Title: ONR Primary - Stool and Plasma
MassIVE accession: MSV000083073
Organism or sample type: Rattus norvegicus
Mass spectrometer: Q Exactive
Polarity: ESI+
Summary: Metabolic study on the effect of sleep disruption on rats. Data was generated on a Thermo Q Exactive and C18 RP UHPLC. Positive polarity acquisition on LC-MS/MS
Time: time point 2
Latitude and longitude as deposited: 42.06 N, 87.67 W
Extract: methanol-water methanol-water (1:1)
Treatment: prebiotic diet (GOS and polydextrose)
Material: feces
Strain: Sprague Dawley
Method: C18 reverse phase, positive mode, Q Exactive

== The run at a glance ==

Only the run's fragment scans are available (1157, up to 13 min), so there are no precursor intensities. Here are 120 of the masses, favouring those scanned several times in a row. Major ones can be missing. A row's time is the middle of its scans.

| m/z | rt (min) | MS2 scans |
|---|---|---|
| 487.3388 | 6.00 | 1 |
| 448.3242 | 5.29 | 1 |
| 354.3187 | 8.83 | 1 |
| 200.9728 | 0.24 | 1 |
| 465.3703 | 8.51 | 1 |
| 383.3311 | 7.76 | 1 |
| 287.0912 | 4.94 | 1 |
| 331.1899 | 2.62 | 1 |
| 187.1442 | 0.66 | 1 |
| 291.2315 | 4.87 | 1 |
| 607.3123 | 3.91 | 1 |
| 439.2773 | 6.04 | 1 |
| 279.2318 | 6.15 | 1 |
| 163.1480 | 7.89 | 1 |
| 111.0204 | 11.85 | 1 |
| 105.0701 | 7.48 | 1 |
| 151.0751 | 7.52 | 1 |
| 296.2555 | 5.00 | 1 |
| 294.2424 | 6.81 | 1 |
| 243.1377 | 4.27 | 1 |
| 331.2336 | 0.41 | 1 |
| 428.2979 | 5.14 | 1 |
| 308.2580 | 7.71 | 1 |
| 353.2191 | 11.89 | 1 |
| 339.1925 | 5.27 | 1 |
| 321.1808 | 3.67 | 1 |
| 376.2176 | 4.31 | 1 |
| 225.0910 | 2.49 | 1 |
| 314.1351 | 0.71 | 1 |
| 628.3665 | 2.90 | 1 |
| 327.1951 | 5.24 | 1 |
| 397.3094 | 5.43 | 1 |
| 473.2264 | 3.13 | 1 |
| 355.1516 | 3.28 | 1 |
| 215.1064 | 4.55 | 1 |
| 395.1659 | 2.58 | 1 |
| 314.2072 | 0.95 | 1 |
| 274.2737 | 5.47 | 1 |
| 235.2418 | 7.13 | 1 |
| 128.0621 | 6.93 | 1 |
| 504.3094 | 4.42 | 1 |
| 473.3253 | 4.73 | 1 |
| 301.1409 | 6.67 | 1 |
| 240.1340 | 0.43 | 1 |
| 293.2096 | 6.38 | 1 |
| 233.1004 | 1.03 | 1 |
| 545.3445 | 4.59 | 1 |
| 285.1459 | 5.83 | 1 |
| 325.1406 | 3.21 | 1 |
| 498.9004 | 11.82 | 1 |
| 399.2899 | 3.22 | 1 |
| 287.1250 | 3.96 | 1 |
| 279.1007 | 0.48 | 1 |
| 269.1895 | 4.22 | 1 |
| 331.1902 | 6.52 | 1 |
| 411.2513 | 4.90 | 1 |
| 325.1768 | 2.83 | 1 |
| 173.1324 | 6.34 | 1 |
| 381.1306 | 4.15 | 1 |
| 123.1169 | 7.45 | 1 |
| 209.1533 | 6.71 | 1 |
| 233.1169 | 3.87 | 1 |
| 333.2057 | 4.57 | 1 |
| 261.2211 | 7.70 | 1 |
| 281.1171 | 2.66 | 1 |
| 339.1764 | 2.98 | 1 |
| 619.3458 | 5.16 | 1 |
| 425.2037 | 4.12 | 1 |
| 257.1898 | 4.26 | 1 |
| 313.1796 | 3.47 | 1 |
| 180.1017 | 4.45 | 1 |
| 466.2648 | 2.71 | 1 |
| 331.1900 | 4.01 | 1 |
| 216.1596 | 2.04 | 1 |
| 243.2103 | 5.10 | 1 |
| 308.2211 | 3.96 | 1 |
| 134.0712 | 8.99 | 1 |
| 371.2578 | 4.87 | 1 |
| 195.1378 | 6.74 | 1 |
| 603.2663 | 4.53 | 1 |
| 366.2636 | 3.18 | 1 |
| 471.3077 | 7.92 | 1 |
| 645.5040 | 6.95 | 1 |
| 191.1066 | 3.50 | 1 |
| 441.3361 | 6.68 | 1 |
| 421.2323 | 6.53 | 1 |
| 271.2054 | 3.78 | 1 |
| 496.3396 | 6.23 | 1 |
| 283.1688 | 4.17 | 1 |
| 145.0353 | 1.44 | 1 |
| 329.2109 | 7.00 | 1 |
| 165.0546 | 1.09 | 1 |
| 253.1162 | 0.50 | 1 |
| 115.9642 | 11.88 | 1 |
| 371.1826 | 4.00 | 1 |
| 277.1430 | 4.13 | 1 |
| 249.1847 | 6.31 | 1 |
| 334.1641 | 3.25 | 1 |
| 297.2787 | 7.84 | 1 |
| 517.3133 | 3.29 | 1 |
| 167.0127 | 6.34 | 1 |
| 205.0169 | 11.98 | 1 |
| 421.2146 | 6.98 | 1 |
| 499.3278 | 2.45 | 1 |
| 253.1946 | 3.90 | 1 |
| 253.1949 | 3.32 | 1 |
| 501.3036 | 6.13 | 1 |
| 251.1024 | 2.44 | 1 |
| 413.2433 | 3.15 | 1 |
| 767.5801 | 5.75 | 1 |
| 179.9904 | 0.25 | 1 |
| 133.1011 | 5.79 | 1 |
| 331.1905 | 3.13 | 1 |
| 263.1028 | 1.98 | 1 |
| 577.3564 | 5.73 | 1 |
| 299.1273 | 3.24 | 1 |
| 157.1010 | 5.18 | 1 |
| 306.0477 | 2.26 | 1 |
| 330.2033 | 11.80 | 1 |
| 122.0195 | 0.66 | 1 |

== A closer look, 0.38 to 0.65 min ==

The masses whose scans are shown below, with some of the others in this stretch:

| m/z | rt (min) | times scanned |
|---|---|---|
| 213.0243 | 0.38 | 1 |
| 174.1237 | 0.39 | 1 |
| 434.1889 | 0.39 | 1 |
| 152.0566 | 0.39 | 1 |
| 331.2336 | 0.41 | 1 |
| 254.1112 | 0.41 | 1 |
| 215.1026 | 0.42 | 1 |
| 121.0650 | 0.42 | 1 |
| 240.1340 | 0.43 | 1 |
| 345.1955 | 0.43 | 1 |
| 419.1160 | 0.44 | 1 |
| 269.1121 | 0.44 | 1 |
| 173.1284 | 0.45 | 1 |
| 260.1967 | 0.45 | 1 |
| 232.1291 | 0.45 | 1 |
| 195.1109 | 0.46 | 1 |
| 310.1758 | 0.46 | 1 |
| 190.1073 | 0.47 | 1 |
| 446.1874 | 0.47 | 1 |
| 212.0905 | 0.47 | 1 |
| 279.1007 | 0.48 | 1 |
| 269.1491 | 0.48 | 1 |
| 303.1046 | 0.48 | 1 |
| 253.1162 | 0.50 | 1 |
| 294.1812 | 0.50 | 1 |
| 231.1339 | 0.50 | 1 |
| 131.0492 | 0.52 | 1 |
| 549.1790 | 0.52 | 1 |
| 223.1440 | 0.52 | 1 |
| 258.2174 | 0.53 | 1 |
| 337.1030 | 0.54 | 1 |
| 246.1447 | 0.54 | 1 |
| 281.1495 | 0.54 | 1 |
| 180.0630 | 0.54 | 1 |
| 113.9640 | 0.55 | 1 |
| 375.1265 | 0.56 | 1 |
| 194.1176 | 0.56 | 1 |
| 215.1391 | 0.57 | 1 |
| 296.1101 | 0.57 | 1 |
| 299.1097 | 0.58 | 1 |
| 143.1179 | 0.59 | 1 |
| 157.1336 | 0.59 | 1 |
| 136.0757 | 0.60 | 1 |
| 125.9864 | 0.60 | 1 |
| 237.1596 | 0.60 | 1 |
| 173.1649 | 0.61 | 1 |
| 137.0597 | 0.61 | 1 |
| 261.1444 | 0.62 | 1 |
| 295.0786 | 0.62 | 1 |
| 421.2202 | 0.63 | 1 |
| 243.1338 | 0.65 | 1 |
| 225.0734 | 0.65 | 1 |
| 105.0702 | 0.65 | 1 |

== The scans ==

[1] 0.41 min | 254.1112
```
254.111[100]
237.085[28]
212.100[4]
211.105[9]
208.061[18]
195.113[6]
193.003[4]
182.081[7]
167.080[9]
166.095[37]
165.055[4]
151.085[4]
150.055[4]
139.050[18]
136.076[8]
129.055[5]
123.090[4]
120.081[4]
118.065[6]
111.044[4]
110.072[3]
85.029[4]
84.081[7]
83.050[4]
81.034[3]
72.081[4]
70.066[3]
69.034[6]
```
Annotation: Best ion formula, uncertain: C9H17N3NaO4+. Estimated probability 0.69.
Peak assignments:
  69.034 C4H5O+
  70.066 C4H8N+
  72.081 C4H10N+
  81.034 C5H5O+
  83.050 C5H7O+
  84.081 C5H10N+
  85.029 C4H5O2+
  110.072 C5H8N3+
  111.044 C6H7O2+
  118.065 C8H8N+
  120.081 C8H10N+
  123.090 C5H12N2Na+
  129.055 C6H9O3+
  136.076 C8H10NO+
  139.050 C6H7N2O2+
  150.055 C8H8NO2+
  151.085 C6H12N2NaO+
  166.095 C6H13N3NaO+ loss of C3H4O3
  167.080 C6H12N2NaO2+ loss of C3H5NO2
  182.081 C9H12NO3+
  211.105 C8H16N2NaO3+ loss of HNCO
  237.085 C9H14N2NaO4+ loss of NH3
  254.111 C9H17N3NaO4+ precursor
Possible structures for C9H17N3O4 [M+Na]+ (probability):
  0.20 N-acetylhomocitrulline, CC(=O)NC(CCCCNC(N)=O)C(=O)O
  0.80 other

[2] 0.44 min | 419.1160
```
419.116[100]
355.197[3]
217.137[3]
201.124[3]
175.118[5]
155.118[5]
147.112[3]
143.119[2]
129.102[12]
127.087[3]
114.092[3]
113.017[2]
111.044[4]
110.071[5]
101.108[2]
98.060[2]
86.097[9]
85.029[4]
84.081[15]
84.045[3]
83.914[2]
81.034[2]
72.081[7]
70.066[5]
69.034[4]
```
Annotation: By mass alone: 155.118 C8H15N2O+, 129.102 C6H13N2O+, 127.087 C6H11N2O+, 114.092 C6H12NO+, 111.044 C6H7O2+, 110.071 C5H8N3+, 98.060 C5H8NO+, 86.097 C5H12N+, 85.029 C4H5O2+, 84.081 C5H10N+. Possible markers: 110.071 (histidine immonium), 86.097 (leucine or isoleucine immonium), 84.081 (lysine or pipecolate immonium). Ranked ion formulas (unconfirmed): C14H23N6O5S2+, score 0.12. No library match.

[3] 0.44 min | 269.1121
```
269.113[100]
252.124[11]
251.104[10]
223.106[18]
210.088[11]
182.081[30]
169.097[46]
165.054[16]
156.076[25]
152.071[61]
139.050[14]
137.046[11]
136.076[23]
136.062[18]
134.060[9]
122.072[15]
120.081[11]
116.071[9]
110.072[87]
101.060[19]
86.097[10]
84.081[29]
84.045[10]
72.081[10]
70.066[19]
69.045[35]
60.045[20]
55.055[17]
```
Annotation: By mass alone: 169.097 C8H13N2O2+, 152.071 C8H10NO2+, 139.050 C6H7N2O2+, 137.046 C5H5N4O+, 136.076 C8H10NO+, 136.062 C5H6N5+, 120.081 C8H10N+, 116.071 C5H10NO2+, 110.072 C5H8N3+, 101.060 C5H9O2+, 86.097 C5H12N+. Possible markers: 136.076 (tyrosine immonium), 136.062 (protonated adenine), 110.072 (histidine immonium). No formula scored well. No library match.

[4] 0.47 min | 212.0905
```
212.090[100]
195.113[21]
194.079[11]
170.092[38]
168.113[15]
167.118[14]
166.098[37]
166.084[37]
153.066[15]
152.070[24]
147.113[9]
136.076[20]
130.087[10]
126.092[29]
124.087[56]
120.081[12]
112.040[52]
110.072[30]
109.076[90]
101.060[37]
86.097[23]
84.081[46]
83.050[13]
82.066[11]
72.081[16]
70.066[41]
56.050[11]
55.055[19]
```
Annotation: Precursor loses H2O to 194.079, CH2O2 to 166.084, C2H4O2 to 152.070, C3H2O3 to 126.092. By mass alone: 170.092 C7H12N3O2+, 166.098 C8H12N3O+, 153.066 C7H9N2O2+, 152.070 C8H10NO2+, 136.076 C8H10NO+, 130.087 C6H12NO2+, 126.092 C7H12NO+, 120.081 C8H10N+, 112.040 C5H6NO2+, 110.072 C5H8N3+, 109.076 C6H9N2+, 101.060 C5H9O2+, 86.097 C5H12N+, 84.081 C5H10N+. Possible markers: 136.076 (tyrosine immonium), 110.072 (histidine immonium), 86.097 (leucine or isoleucine immonium). No formula scored well. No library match.

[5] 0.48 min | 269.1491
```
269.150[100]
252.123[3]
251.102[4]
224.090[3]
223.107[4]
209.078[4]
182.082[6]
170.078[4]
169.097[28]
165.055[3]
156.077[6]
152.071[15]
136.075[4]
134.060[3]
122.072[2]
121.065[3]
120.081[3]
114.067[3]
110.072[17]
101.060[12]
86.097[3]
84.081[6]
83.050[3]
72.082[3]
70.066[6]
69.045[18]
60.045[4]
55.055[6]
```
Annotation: Best ion formula, uncertain: C13H21N2O4+. Another ion of the same compound would help confirm this. Estimated probability 0.88.
Peak assignments:
  55.055 C4H7+
  60.045 C2H6NO+
  69.045 C3H5N2+
  70.066 C4H8N+
  72.082 C4H10N+
  83.050 C5H7O+
  84.081 C5H10N+
  86.097 C5H12N+
  101.060 C5H9O2+
  120.081 C8H10N+
  121.065 C8H9O+
  134.060 C8H8NO+
  136.075 C8H10NO+
  152.071 C8H10NO2+
  165.055 C9H9O3+
  169.097 C8H13N2O2+
  182.082 C9H12NO3+ loss of C4H9NO
  252.123 C13H18NO4+ loss of NH3
  269.150 C13H21N2O4+ precursor

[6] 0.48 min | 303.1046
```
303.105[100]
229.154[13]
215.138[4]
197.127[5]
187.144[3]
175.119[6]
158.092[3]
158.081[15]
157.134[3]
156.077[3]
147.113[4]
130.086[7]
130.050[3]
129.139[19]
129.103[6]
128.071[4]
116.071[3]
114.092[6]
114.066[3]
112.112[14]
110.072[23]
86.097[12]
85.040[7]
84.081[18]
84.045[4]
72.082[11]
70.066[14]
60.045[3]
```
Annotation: By mass alone: 158.092 C6H12N3O2+, 158.081 C7H12NO3+, 156.077 C6H10N3O2+, 147.113 C6H15N2O2+, 130.086 C6H12NO2+, 114.092 C6H12NO+, 114.066 C4H8N3O+, 112.112 C7H14N+, 86.097 C5H12N+, 85.040 C3H5N2O+, 84.045 C4H6NO+. Possible markers: 86.097 (leucine or isoleucine immonium), 84.045 (glutamate or glutamine fragment). No formula scored well. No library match.

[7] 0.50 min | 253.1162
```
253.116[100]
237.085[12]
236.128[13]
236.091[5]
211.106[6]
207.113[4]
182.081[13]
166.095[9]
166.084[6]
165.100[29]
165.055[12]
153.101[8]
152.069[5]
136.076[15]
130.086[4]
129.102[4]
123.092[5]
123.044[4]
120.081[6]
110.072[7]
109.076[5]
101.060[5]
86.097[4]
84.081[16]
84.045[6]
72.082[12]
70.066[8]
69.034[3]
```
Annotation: Best ion formula, uncertain: C10H18N2NaO4+. Estimated probability 0.71.
Peak assignments:
  69.034 C4H5O+
  70.066 C4H8N+
  72.082 C4H10N+
  84.045 C4H6NO+
  84.081 C5H10N+
  86.097 C5H12N+
  101.060 C5H9O2+
  109.076 C6H9N2+
  120.081 C8H10N+
  123.044 C7H7O2+
  123.092 C7H11N2+
  129.102 C6H13N2O+
  130.086 C6H12NO2+
  136.076 C8H10NO+
  152.069 C6H11NNaO2+
  153.101 C6H14N2NaO+
  165.055 C9H9O3+
  165.100 C7H14N2NaO+ loss of C3H4O3
  166.084 C7H13NNaO2+ loss of C3H5NO2
  182.081 C9H12NO3+
  211.106 C8H16N2NaO3+ loss of C2H2O
  236.091 C10H15NNaO4+ loss of NH3
  237.085 C9H14N2NaO4+ loss of CH4
  253.116 C10H18N2NaO4+ precursor

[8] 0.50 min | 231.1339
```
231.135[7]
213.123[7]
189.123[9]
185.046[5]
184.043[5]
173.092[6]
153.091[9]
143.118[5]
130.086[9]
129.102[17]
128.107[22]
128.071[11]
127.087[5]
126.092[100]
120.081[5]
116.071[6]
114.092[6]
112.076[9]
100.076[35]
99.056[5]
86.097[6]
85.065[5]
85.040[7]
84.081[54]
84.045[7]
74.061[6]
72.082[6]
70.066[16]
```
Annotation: [M+H]+ of C10H18N2O4, probably N,N'-Diacetyl-lysine, CC(=O)NCCCCC(NC(C)=O)C(=O)O. Estimated probability 0.72. Likely class: Carboxylic acids and derivatives.
Peak assignments:
  70.066 C4H8N+
  72.082 C4H10N+
  74.061 C3H8NO+
  84.045 C4H6NO+
  84.081 C5H10N+
  85.040 C3H5N2O+
  85.065 C5H9O+
  86.097 C5H12N+
  99.056 C4H7N2O+
  100.076 C5H10NO+ from *CCCNC(C)=O
  112.076 C6H10NO+
  114.092 C6H12NO+ from *CCCCNC(C)=O
  116.071 C5H10NO2+
  120.081 C8H10N+
  126.092 C7H12NO+
  127.087 C6H11N2O+
  128.071 C6H10NO2+
  128.107 C7H14NO+
  129.102 C6H13N2O+
  130.086 C6H12NO2+
  143.118 C7H15N2O+ loss of C3H4O3
  153.091 C9H13O2+ loss of CH6N2O2
  173.092 C7H13N2O3+ loss of C3H6O
  189.123 C8H17N2O3+ loss of C2H2O
  213.123 C10H17N2O3+ loss of H2O
  231.135 C10H19N2O4+ precursor
Possible structures for C10H18N2O4 [M+H]+ (probability):
  0.72 N,N'-Diacetyl-lysine, CC(=O)NCCCCC(NC(C)=O)C(=O)O
  0.28 other

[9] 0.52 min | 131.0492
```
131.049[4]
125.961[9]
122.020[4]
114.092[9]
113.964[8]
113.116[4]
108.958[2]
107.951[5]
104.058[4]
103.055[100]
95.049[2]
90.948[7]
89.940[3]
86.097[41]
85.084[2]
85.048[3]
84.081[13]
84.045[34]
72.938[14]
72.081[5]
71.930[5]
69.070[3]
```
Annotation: Precursor loses CO to 103.055. By mass alone: 103.055 C8H7+, 84.081 C5H10N+. No formula scored well. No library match.

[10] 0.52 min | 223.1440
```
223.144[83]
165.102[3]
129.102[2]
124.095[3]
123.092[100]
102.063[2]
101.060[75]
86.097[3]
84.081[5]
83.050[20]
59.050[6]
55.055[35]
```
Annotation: Best ion formula, uncertain: C12H19N2O2+. Estimated probability 0.84.
Peak assignments:
  55.055 C4H7+
  59.050 C3H7O+
  83.050 C5H7O+
  84.081 C5H10N+
  101.060 C5H9O2+
  123.092 C7H11N2+
  223.144 C12H19N2O2+ precursor

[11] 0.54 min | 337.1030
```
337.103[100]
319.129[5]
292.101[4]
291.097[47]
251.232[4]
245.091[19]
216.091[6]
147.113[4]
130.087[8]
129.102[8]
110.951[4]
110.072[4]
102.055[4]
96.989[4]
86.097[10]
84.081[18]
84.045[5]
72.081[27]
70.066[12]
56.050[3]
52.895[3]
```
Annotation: Best ion formula, uncertain: C15H17N2O7+. Estimated probability 0.66.
Peak assignments:
  56.050 C3H6N+
  70.066 C4H8N+
  72.081 C4H10N+
  84.045 C4H6NO+
  84.081 C5H10N+
  86.097 C5H12N+
  102.055 C4H8NO2+
  130.087 C6H12NO2+
  216.091 C12H12N2O2+•
  291.097 C14H15N2O5+ loss of CH2O2
  337.103 C15H17N2O7+ precursor

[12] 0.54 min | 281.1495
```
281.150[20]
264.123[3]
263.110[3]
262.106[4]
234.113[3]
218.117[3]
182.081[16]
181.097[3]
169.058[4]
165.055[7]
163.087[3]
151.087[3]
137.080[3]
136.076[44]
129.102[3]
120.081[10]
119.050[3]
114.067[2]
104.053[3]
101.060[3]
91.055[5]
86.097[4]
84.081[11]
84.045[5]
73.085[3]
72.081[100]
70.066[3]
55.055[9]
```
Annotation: Likely Val-Tyr, CC(C)C(N)C(=O)NC(Cc1ccc(O)cc1)C(=O)O or a close isomer (C14H20N2O4, [M+H]+). Estimated probability 0.71. Likely class: Carboxylic acids and derivatives.
Peak assignments:
  55.055 C4H7+
  72.081 C4H10N+
  84.045 C4H6NO+
  84.081 C5H10N+
  86.097 C5H12N+
  91.055 C7H7+
  120.081 C8H10N+
  136.076 C8H10NO+
  165.055 C9H9O3+
  182.081 C9H12NO3+ loss of C5H9NO
  281.150 C14H21N2O4+ precursor

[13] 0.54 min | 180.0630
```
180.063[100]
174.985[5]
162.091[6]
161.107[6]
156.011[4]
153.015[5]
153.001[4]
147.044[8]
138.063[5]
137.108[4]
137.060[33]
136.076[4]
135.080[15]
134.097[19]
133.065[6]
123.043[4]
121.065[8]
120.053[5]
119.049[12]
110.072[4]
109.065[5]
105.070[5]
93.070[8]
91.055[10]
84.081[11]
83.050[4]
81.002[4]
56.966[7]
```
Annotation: The ion is C7H11NNaO3+. Another ion of the same compound would help confirm this.

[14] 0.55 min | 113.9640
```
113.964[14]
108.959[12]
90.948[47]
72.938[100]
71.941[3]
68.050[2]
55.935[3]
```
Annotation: Reads as iron adduct ion (FeC2H4NO+). Estimated probability 0.97.

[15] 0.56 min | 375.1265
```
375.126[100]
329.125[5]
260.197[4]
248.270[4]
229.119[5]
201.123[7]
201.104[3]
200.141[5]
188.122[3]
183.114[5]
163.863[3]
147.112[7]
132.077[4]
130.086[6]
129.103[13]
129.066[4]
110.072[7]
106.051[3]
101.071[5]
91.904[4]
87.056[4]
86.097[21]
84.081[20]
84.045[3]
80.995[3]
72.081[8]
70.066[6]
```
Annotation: By mass alone: 130.086 C6H12NO2+, 129.103 C6H13N2O+, 129.066 C5H9N2O2+, 110.072 C5H8N3+, 101.071 C4H9N2O+, 87.056 C3H7N2O+. Possible markers: 110.072 (histidine immonium). No formula scored well. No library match.

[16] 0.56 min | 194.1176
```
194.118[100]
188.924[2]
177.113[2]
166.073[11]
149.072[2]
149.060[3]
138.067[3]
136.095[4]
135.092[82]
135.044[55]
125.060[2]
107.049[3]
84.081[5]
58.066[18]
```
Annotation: Best ion formula, uncertain: C11H16NO2+.

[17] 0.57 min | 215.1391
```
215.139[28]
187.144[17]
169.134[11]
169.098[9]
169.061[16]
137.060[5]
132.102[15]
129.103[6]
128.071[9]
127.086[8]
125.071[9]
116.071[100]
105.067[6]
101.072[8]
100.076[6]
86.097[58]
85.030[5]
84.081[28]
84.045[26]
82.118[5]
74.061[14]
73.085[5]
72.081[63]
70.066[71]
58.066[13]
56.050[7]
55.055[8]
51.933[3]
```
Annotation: C10H19N2O3+; most likely C10H18N2O3 as [M+H]+. No structure assigned. Estimated probability 0.83. Likely class: Carboxylic acids and derivatives. A better scan would help confirm this.
Peak assignments:
  55.055 C4H7+
  56.050 C3H6N+
  58.066 C3H8N+
  70.066 C4H8N+
  72.081 C4H10N+
  74.061 C3H8NO+
  84.045 C4H6NO+
  84.081 C5H10N+
  86.097 C5H12N+
  100.076 C5H10NO+
  101.072 C4H9N2O+
  105.067 C3H9N2O2+
  116.071 C5H10NO2+ loss of C5H9NO
  125.071 C6H9N2O+ loss of C4H10O2
  127.086 C6H11N2O+ loss of C4H8O2
  128.071 C6H10NO2+ loss of C4H9NO
  129.103 C6H13N2O+ loss of C4H6O2
  132.102 C6H14NO2+ loss of C4H5NO
  137.060 C8H9O2+
  169.098 C8H13N2O2+ loss of C2H6O
  169.134 C9H17N2O+ loss of CH2O2
  187.144 C9H19N2O2+ loss of CO
  215.139 C10H19N2O3+ precursor

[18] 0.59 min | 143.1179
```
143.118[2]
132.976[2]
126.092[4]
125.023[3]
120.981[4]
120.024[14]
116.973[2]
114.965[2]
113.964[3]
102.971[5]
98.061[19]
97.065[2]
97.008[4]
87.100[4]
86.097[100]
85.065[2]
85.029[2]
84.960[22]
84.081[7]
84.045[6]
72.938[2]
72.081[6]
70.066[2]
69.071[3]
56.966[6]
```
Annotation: Best ion formula, uncertain: C7H15N2O+. Estimated probability 0.81.
Peak assignments:
  72.081 C4H10N+ loss of C3H5NO
  84.045 C4H6NO+ loss of C3H9N
  84.081 C5H10N+ loss of C2H5NO
  86.097 C5H12N+ loss of C2H3NO
  98.061 C5H8NO+ loss of C2H7N
  126.092 C7H12NO+ loss of NH3
  143.118 C7H15N2O+ precursor

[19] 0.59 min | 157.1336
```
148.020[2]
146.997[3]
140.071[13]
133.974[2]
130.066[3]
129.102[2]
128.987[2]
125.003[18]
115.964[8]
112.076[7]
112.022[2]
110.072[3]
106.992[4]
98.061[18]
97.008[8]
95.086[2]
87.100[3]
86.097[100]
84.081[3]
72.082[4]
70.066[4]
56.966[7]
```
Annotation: C8H17N2O+; most likely C8H16N2O as [M+H]+. No structure assigned. Estimated probability 0.75.
Peak assignments:
  70.066 C4H8N+ loss of C4H9NO
  72.082 C4H10N+ loss of C4H7NO
  86.097 C5H12N+ loss of C3H5NO
  98.061 C5H8NO+ loss of C3H9N
  112.076 C6H10NO+ loss of C2H7N

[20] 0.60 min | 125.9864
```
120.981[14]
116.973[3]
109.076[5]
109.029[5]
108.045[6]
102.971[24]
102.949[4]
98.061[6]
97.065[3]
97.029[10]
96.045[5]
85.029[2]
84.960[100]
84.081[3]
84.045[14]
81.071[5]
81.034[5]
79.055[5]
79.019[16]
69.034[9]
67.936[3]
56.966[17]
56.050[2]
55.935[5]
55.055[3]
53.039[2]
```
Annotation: Reads as calcium adduct ion (CaC3H4NO2+). Estimated probability 0.65.

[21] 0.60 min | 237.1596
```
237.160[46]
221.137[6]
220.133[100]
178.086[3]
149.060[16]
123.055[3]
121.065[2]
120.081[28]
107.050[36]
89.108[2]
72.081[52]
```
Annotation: [M+H]+ of C13H20N2O2; best candidate, uncertain: N-(4-aminobutyl)-3-(4-hydroxyphenyl)propanimidic acid, NCCCCNC(=O)CCc1ccc(O)cc1. Estimated probability 0.64.
Peak assignments:
  72.081 C4H10N+
  107.050 C7H7O+
  120.081 C8H10N+
  149.060 C9H9O2+ loss of C4H12N2
  220.133 C13H18NO2+ loss of NH3
  237.160 C13H21N2O2+ precursor
Possible structures for C13H20N2O2 [M+H]+ (probability):
  0.64 N-(4-aminobutyl)-3-(4-hydroxyphenyl)propanimidic acid, NCCCCNC(=O)CCc1ccc(O)cc1
  0.03 N-(4-aminobutyl)-3-(2-hydroxyphenyl)propanamide, NCCCCNC(=O)CCc1ccccc1O
  0.33 other

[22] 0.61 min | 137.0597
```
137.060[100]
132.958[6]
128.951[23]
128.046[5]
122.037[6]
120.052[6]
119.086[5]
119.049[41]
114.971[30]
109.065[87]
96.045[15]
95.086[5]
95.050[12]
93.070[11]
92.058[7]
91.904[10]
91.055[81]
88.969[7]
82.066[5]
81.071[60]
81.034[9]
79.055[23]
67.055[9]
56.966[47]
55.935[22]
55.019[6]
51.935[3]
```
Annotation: C8H9O2+; most likely C8H8O2 as [M+H]+. No structure assigned. Estimated probability 0.77.
Peak assignments:
  55.019 C3H3O+ loss of C5H6O
  67.055 C5H7+ loss of C3H2O2
  79.055 C6H7+ loss of C2H2O2
  81.034 C5H5O+ loss of C3H4O
  81.071 C6H9+ loss of C2O2
  91.055 C7H7+ loss of CH2O2
  93.070 C7H9+ loss of CO2
  95.050 C6H7O+ loss of C2H2O
  109.065 C7H9O+ loss of CO
  119.049 C8H7O+ loss of H2O
  137.060 C8H9O2+ precursor
Possible structures for C8H8O2 [M+H]+ (probability):
  0.05 4-ethylcyclohexa-3,5-diene-1,2-dione, CCC1=CC(=O)C(=O)C=C1
  0.05 3-ethylcyclohexa-3,5-diene-1,2-dione, CCC1=CC=CC(=O)C1=O
  0.04 2,6-Dimethylbenzoquinone, CC1=CC(=O)C=C(C)C1=O
  0.86 other

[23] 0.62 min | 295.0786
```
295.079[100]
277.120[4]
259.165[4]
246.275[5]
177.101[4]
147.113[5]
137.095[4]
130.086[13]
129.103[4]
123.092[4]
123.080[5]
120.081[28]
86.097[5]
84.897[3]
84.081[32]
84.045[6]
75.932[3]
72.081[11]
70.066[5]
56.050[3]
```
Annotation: By mass alone: 147.113 C6H15N2O2+, 130.086 C6H12NO2+, 129.103 C6H13N2O+, 120.081 C8H10N+, 86.097 C5H12N+, 84.081 C5H10N+. Possible markers: 120.081 (phenylalanine immonium), 86.097 (leucine or isoleucine immonium), 84.081 (lysine or pipecolate immonium). No formula scored well. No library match.

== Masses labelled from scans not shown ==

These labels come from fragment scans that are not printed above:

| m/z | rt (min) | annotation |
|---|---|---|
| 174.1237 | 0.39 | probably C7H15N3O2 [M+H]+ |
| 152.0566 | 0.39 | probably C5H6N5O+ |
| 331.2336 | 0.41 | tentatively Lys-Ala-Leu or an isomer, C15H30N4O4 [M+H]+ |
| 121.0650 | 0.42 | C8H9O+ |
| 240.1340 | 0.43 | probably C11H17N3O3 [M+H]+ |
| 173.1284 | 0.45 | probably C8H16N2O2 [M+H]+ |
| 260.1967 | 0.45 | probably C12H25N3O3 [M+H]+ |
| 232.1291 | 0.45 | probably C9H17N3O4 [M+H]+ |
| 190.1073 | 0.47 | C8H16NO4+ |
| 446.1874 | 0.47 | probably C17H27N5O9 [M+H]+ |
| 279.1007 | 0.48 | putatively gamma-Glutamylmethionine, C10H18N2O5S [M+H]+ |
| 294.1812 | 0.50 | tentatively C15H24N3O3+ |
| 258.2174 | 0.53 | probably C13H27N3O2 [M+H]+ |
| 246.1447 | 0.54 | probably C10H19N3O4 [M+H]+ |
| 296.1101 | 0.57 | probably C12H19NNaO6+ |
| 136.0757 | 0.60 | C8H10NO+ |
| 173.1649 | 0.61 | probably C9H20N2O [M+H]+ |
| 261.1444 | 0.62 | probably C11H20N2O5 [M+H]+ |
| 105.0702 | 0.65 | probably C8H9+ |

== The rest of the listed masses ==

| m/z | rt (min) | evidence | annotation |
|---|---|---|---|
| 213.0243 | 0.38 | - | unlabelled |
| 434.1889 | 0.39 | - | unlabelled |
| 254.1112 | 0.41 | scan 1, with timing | probably [M+Na]+ of the molecule that gives 232.1291 (C9H17N3O4) |
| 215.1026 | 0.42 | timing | probably [M+H-NH3]+ of the molecule that gives 232.1291 (C9H17N3O4) |
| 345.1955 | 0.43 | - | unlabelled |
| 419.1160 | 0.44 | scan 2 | unlabelled |
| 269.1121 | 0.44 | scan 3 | unlabelled |
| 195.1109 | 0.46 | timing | probably [M+Na]+ of the molecule that gives 173.1284 (C8H16N2O2) |
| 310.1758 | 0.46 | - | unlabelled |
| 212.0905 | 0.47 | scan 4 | unlabelled |
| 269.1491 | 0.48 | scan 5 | tentatively C13H21N2O4+ |
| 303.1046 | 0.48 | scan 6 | unlabelled |
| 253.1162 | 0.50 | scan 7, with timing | probably [M+Na]+ of the molecule that gives 231.1339 (likely N,N'-Diacetyl-lysine) |
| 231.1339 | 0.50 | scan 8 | likely N,N'-Diacetyl-lysine, C10H18N2O4 [M+H]+ |
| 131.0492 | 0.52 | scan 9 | unlabelled |
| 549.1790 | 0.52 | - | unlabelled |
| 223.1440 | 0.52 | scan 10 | tentatively C12H19N2O2+ |
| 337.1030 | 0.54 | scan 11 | tentatively C15H17N2O7+ |
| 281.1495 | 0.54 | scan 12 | likely Val-Tyr or an isomer, C14H20N2O4 [M+H]+ |
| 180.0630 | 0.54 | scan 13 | probably C7H11NNaO3+ |
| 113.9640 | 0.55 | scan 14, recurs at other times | probably an iron adduct ion (perhaps background, or a peak's tail) |
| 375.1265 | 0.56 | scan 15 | unlabelled |
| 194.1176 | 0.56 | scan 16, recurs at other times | tentatively C11H16NO2+ (perhaps background, or a peak's tail) |
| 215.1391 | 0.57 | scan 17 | probably C10H18N2O3 [M+H]+ |
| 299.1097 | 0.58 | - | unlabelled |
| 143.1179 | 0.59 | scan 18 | tentatively C7H15N2O+ |
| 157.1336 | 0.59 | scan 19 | probably C8H16N2O [M+H]+ |
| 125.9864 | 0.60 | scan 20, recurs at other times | probably a calcium adduct ion (perhaps background, or a peak's tail) |
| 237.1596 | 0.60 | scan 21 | tentatively N-(4-aminobutyl)-3-(4-hydroxyphenyl)propanimidic acid, C13H20N2O2 [M+H]+ |
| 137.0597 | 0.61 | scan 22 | probably C8H8O2 [M+H]+ |
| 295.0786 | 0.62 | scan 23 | unlabelled |
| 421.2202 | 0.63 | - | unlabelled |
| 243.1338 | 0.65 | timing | probably [M+H-H2O]+ of the molecule that gives 261.1444 (C11H20N2O5) |
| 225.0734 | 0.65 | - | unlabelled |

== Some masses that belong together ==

- At 0.45 min, 2 masses probably come from one molecule, C8H16N2O2: 173.1284 [M+H]+ and 195.1109 [M+Na]+.
- At 0.45 min, 3 masses probably come from one molecule, C9H17N3O4: 232.1291 [M+H]+, 254.1112 [M+Na]+ and 215.1026 [M+H-NH3]+.
- At 0.50 min, 2 masses probably come from one molecule, likely N,N'-Diacetyl-lysine (C10H18N2O4): 231.1339 [M+H]+ and 253.1162 [M+Na]+.
- At 0.62 min, 2 masses probably come from one molecule, C11H20N2O5: 261.1444 [M+H]+ and 243.1338 [M+H-H2O]+.